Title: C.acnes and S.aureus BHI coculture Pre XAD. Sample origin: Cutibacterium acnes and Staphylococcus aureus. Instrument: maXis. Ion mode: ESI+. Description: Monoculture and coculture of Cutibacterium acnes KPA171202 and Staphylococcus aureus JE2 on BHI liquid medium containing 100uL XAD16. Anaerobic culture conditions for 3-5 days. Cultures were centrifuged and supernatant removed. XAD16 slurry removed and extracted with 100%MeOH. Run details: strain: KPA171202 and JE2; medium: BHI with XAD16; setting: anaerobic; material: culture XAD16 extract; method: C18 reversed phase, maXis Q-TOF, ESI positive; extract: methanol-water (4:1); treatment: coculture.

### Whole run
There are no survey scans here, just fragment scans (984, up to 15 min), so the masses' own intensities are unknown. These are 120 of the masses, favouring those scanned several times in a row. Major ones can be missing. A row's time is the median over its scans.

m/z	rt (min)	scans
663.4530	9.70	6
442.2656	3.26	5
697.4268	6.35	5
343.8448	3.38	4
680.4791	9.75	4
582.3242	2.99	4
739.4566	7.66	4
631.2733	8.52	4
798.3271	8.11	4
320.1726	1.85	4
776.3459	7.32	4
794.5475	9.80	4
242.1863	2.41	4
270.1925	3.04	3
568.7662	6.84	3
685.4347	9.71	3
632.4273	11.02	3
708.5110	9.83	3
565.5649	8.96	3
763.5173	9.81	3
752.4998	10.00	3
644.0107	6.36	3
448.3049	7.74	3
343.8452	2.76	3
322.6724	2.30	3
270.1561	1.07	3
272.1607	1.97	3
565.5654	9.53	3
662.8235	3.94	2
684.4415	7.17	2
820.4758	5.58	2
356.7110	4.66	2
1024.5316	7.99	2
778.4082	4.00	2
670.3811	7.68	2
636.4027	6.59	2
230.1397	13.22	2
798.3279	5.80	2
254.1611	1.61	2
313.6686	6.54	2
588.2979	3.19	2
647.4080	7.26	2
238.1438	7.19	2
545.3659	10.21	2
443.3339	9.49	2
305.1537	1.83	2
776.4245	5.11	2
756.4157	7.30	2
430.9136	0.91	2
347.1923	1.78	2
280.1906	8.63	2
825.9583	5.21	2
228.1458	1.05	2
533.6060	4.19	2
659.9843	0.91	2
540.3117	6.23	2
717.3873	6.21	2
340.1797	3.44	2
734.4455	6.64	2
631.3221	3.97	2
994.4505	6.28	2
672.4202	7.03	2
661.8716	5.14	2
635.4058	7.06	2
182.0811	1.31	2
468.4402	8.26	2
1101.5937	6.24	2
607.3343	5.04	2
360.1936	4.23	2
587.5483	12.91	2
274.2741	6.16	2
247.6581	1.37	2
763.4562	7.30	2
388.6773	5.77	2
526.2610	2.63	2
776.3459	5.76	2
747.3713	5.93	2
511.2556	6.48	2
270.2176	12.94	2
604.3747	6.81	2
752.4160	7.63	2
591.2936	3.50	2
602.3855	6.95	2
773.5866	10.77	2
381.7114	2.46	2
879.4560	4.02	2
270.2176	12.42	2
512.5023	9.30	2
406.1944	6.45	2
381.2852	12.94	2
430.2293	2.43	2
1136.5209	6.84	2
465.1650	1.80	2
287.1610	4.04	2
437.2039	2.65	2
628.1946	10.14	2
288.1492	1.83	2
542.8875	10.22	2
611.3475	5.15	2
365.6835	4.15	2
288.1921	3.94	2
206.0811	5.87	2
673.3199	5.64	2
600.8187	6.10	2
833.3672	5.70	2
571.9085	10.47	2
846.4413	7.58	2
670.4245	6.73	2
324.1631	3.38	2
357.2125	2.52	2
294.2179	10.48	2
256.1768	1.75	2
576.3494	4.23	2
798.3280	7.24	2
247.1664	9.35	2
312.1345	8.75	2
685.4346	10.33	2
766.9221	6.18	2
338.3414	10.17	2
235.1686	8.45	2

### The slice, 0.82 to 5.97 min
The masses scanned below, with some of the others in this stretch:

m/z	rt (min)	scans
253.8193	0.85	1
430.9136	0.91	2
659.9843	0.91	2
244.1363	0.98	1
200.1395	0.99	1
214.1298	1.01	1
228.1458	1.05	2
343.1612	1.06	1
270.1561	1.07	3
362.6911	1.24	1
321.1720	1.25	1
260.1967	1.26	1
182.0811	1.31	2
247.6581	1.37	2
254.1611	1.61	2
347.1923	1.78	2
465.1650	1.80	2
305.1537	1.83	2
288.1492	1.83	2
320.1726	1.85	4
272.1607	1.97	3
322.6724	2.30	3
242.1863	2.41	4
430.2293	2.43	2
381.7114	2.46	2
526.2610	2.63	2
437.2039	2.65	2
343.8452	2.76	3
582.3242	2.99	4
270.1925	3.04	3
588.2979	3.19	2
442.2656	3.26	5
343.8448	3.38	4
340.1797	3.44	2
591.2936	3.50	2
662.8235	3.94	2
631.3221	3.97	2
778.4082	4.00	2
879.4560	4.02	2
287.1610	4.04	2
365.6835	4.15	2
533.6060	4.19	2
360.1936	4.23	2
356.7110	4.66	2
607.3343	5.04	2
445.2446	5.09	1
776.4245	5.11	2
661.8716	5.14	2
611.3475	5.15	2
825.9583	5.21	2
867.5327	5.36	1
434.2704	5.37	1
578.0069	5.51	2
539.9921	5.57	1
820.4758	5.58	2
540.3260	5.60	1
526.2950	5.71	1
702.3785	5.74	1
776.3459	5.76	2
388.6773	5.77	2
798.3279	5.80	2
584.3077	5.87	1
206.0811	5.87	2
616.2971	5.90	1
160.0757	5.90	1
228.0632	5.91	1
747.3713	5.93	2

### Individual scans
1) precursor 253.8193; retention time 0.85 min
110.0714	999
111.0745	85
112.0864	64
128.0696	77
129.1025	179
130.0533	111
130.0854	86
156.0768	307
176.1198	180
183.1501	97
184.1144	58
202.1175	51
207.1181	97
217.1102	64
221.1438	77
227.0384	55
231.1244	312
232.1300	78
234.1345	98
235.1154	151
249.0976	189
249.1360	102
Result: Unknown.

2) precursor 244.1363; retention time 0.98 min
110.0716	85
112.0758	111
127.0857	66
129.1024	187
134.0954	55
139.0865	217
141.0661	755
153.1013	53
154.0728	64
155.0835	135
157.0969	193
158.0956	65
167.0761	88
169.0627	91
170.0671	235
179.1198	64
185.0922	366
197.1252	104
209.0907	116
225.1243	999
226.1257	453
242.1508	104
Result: Fragments with one fitting formula: 112.0758 C6H10NO+.

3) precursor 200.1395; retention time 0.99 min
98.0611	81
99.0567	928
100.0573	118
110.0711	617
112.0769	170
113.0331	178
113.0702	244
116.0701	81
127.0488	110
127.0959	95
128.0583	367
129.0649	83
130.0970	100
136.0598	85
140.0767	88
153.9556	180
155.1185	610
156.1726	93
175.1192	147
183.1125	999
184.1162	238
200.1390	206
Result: Best ion formula, uncertain: C9H18N3O2+. A better scan would help confirm this. (p = 0.81).
Assigned peaks: 200.1390: precursor; 183.1125: C9H15N2O2+ (NH3 lost); 155.1185: C8H15N2O+ (CH3NO lost); 130.0970: C5H12N3O+ (C4H6O lost); 116.0701: C5H10NO2+ (C4H8N2 lost); 113.0702: C5H9N2O+ (C4H9NO lost); 110.0711: C5H8N3+ (C4H10O2 lost); 98.0611: C5H8NO+

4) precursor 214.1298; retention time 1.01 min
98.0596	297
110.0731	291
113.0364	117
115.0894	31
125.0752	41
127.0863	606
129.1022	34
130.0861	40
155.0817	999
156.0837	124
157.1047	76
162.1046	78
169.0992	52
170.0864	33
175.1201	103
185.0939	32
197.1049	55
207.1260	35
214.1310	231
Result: Best ion formula, uncertain: C8H16N5O2+. This spectrum alone may not be enough to confirm it. (p = 0.84).
Assigned peaks: 214.1310: precursor; 175.1201: C6H15N4O2+ (C2HN lost); 155.0817: C7H11N2O2+ (CH5N3 lost); 127.0863: C6H11N2O+ (C2H5N3O lost); 98.0596: C5H8NO+
Structure candidates for C8H15N5O2 [M+H]+, most likely first: 2-[3-[(2S)-3,6-dioxopiperazin-2-yl]propyl]guanidine, NC(N)=NCCCC1NC(=O)CNC1=O, p=0.34; other, p=0.66

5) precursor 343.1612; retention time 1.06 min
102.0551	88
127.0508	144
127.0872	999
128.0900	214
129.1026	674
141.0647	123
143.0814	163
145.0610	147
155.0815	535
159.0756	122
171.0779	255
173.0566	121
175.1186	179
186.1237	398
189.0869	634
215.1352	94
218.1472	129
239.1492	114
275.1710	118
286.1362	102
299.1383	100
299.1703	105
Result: Best ion formula, uncertain: C14H23N4O6+. Another ion of the same compound would help confirm this. (p = 0.51).
Assigned peaks: 189.0869: C7H13N2O4+; 186.1237: C8H16N3O2+; 175.1186: C6H15N4O2+; 173.0566: C6H9N2O4+; 159.0756: C6H11N2O3+; 155.0815: C7H11N2O2+; 145.0610: C5H9N2O3+; 143.0814: C6H11N2O2+; 129.1026: C6H13N2O+; 127.0872: C6H11N2O+; 127.0508: C5H7N2O2+; 102.0551: C4H8NO2+

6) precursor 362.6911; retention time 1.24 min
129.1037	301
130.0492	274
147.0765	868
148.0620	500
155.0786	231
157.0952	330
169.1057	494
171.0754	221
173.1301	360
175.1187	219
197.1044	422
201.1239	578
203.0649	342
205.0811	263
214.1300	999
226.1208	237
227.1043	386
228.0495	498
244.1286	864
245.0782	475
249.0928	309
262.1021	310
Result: Fragments with one fitting formula: 148.0620 C6H6N5+, 147.0765 C5H11N2O3+.

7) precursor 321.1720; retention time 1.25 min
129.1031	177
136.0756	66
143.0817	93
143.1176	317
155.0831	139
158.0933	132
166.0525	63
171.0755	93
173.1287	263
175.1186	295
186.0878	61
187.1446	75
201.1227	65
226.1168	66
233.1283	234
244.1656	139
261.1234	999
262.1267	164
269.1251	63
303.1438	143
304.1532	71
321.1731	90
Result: Fragments with one fitting formula: 143.1176 C7H15N2O+, 136.0756 C8H10NO+.

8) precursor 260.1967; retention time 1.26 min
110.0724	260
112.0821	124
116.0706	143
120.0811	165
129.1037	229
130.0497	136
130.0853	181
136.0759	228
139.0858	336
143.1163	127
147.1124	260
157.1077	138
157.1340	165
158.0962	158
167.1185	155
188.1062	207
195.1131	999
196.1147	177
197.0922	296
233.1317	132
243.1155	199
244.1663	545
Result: Best ion formula, uncertain: C12H26N3O3+. A better scan would help confirm this.

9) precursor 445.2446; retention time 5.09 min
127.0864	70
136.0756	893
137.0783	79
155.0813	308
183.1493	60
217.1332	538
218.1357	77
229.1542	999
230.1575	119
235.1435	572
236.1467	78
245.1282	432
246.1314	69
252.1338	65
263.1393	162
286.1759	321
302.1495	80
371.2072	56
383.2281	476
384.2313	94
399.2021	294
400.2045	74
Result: Fragments with one fitting formula: 155.0813 C7H11N2O2+, 136.0756 C8H10NO+, 127.0864 C6H11N2O+. Often a marker: 136.0756 (tyrosine immonium); isomers are possible. Candidate ion formulas, none certain: C23H33N4O5+ 0.20.

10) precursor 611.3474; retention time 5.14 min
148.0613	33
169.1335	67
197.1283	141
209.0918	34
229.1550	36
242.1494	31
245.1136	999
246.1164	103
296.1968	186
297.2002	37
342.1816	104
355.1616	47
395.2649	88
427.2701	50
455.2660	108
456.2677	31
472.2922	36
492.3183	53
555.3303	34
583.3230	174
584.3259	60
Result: Fragments with one fitting formula: 169.1335 C9H17N2O+. Candidate ion formulas, none certain: C30H51N4O7S+ 0.14.

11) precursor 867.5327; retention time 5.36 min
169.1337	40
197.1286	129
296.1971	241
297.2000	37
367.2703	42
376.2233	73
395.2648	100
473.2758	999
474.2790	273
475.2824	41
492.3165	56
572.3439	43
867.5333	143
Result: Likely formula C45H70N8O9 ([M+H]+, ion C45H71N8O9+). (p = 0.81).
Assigned peaks: 867.5333: precursor; 572.3439: C30H46N5O6+; 492.3165: C24H46NO9+; 376.2233: C20H30N3O4+; 296.1971: C15H26N3O3+; 197.1286: C10H17N2O2+

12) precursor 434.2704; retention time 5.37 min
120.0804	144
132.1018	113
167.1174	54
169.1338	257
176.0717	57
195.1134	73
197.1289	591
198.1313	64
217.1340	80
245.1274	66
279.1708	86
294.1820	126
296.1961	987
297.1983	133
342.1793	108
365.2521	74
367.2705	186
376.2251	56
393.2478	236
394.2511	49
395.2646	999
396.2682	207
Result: Fragments with one fitting formula: 169.1338 C9H17N2O+, 132.1018 C6H14NO2+, 120.0804 C8H10N+.

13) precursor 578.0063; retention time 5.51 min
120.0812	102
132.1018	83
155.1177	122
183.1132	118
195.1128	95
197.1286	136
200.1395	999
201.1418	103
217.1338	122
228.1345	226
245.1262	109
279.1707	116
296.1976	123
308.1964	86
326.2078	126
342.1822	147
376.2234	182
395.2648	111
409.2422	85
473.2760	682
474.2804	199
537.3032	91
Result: Fragments with one fitting formula: 155.1177 C8H15N2O+, 132.1018 C6H14NO2+, 120.0812 C8H10N+.

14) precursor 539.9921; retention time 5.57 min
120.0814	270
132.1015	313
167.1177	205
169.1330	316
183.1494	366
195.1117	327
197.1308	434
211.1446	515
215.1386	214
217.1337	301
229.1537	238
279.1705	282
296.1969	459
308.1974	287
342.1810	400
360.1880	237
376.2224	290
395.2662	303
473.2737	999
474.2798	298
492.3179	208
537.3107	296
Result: Fragments with one fitting formula: 167.1177 C9H15N2O+, 120.0814 C8H10N+. Often a marker: 120.0814 (phenylalanine immonium); isomers are possible.

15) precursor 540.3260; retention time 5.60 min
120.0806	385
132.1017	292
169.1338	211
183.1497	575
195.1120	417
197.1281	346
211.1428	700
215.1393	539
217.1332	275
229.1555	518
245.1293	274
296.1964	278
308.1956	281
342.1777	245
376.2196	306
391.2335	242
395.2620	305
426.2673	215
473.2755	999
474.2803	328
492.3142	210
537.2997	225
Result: Fragments with one fitting formula: 169.1338 C9H17N2O+, 132.1017 C6H14NO2+, 120.0806 C8H10N+. Often a marker: 120.0806 (phenylalanine immonium); isomers are possible.

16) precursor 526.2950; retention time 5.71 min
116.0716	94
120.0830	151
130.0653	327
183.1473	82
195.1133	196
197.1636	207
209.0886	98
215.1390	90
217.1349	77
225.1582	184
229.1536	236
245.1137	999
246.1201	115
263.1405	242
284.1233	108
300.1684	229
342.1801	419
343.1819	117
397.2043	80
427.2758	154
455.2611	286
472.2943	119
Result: Fragments with one fitting formula: 130.0653 C9H8N+. Often a marker: 130.0653 (indole methylene); isomers are possible.

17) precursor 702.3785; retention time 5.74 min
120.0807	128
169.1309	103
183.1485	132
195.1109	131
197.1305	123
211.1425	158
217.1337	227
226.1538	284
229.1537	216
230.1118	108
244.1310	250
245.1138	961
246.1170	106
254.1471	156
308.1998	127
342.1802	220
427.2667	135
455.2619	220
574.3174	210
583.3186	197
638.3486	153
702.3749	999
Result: Fragments with one fitting formula: 120.0807 C8H10N+.

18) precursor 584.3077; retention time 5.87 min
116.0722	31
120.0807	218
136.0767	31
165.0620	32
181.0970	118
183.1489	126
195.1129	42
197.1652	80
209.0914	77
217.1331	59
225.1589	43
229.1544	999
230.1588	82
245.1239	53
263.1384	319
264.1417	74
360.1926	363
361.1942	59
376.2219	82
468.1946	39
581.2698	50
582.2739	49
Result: Best ion formula, uncertain: C30H42N5O7+. (p = 0.64).
Assigned peaks: 360.1926: C19H26N3O4+; 263.1384: C14H19N2O3+; 245.1239: C9H17N4O4+; 229.1544: C11H21N2O3+; 217.1331: C13H17N2O+; 209.0914: C10H13N2O3+; 197.1652: C11H21N2O+; 195.1129: C10H15N2O2+; 183.1489: C10H19N2O+; 181.0970: C9H13N2O2+; 120.0807: C8H10N+

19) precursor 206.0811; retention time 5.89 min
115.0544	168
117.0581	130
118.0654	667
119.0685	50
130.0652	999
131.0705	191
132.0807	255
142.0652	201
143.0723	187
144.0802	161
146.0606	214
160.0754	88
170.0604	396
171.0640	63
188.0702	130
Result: [M+H]+ of Indolelactic acid (C11H11NO3); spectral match. O=C(O)C(O)Cc1c[nH]c2ccccc12.
Assigned peaks: 188.0702: C11H10NO2+ (H2O lost); 170.0604: C11H8NO+ (2 H2O lost); 160.0754: C10H10NO+ (CH2O2 lost); 146.0606: C9H8NO+ (C2H4O2 lost); 144.0802: C10H10N+ (CH2O3 lost); 143.0723: C10H9N+•; 142.0652: C10H8N+ (CH2O2 + H2O lost); 132.0807: C9H10N+ (C2H2O3 lost); 130.0652: C9H8N+ indolylmethyl (quinolinium); 118.0654: C8H8N+ (C3H4O3 lost); 117.0581: C8H7N+•; 115.0544: C9H7+ (C2H5NO3 lost)

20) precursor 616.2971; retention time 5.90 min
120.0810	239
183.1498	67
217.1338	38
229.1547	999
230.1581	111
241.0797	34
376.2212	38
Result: Likely formula C30H41N5O9 ([M+H]+, ion C30H42N5O9+). (p = 0.81).
Assigned peaks: 229.1547: C11H21N2O3+; 183.1498: C10H19N2O+; 120.0810: C8H10N+
Structure candidates for C30H41N5O9 [M+H]+, most likely first: CCC(C)C(NC(=O)C1CCCN1C(=O)C(Cc1ccccc1)NC(=O)C(CCC(=O)O)NC(=O)C1CCC(=O)N1)C(=O)O (in silico), p=0.07; CC(C)CC(NC(=O)C1CCCN1C(=O)C(Cc1ccccc1)NC(=O)C(CCC(=O)O)NC(=O)C1CCC(=O)N1)C(=O)O (in silico), p=0.04; other, p=0.89

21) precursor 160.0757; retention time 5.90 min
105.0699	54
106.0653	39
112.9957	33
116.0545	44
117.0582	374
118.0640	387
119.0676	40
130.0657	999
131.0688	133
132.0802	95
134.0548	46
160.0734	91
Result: [M+H]+ of C10H9NO; a weak lead is Indole-3-acetaldehyde, O=CCc1c[nH]c2ccccc12 or something close to it. (p = 0.70).
Assigned peaks: 132.0802: C9H10N+ (CO lost); 130.0657: C9H8N+ (CH2O lost); 117.0582: C8H7N+•; 105.0699: C8H9+ (C2HNO lost)
Structure candidates for C10H9NO [M+H]+, most likely first: Indole-3-acetaldehyde, O=CCc1c[nH]c2ccccc12, p=0.37; other, p=0.63

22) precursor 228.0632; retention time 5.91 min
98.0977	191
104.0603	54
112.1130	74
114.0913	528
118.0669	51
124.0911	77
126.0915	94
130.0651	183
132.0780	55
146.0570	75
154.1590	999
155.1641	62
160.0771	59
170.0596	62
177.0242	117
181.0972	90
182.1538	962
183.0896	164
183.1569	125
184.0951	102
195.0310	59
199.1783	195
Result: Comes out with scan 19, and together they fit one molecule, C11H11NO3, as [M+H]+ there and [M+Na]+ here. So this ion is probably C11H11NNaO3+.

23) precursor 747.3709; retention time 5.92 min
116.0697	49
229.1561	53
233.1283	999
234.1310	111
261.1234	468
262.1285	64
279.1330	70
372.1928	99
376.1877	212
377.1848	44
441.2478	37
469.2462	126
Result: Likely formula C39H50N6O9 ([M+H]+, ion C39H51N6O9+). (p = 0.96). Class: Polypeptides.
Assigned peaks: 376.1877: C19H26N3O5+; 372.1928: C20H26N3O4+; 261.1234: C14H17N2O3+; 233.1283: C13H17N2O2+

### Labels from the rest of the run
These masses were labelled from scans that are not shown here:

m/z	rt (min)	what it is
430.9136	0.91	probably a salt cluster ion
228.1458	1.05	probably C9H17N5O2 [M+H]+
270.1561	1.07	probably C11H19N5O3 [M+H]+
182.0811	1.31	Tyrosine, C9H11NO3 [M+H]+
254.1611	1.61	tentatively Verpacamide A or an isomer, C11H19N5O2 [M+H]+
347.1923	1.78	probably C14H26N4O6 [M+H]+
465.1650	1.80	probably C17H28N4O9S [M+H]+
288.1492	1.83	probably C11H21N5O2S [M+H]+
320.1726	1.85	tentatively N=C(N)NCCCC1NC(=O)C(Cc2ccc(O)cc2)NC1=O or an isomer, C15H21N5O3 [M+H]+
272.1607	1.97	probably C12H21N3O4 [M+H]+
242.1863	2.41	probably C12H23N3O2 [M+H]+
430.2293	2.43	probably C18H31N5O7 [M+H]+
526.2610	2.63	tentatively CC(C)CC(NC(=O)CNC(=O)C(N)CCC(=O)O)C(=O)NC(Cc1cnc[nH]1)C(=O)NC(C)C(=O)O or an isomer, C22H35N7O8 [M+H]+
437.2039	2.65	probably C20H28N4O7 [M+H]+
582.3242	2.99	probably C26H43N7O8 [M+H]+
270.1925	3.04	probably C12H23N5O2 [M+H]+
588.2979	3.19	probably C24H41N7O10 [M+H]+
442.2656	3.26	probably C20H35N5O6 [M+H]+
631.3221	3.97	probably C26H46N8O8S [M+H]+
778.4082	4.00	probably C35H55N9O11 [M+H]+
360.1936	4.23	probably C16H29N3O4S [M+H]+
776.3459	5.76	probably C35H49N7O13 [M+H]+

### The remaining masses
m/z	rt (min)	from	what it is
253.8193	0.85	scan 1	unknown
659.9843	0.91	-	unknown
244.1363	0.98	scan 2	unknown
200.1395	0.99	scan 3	tentatively C9H18N3O2+
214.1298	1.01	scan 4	tentatively C8H16N5O2+
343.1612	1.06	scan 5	tentatively C14H23N4O6+
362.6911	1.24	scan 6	unknown
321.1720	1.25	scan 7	unknown
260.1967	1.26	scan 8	tentatively C12H26N3O3+
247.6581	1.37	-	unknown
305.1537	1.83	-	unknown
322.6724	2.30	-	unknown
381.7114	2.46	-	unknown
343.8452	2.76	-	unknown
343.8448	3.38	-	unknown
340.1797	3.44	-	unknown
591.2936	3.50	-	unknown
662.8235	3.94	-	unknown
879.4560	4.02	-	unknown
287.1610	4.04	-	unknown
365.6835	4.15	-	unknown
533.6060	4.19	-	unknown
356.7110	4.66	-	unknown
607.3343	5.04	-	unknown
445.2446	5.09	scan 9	unknown
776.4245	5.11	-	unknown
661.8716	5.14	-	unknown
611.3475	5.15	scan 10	unknown
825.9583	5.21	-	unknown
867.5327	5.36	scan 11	probably C45H70N8O9 [M+H]+
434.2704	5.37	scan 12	unknown
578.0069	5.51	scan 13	unknown
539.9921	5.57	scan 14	unknown
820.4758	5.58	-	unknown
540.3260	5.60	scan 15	unknown
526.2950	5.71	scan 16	unknown
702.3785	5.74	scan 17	unknown
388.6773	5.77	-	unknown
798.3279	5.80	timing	probably [M+Na]+ of the molecule that gives 776.3459 (C35H49N7O13)
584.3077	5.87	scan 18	tentatively C30H42N5O7+
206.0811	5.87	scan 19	putatively Indolelactic acid, C11H11NO3 [M+H]+
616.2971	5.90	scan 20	probably C30H41N5O9 [M+H]+
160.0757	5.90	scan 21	tentatively Indole-3-acetaldehyde or an isomer, C10H9NO [M+H]+
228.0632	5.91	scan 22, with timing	probably [M+Na]+ of the molecule that gives 206.0811 (putatively Indolelactic acid)
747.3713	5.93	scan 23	probably C39H50N6O9 [M+H]+

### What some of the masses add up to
- At 5.76 min, 2 masses probably come from one molecule, C35H49N7O13: 776.3459 [M+H]+ and 798.3279 [M+Na]+.
- At 5.87 min, 2 masses probably come from one molecule, putatively Indolelactic acid (C11H11NO3): 206.0811 [M+H]+ and 228.0632 [M+Na]+.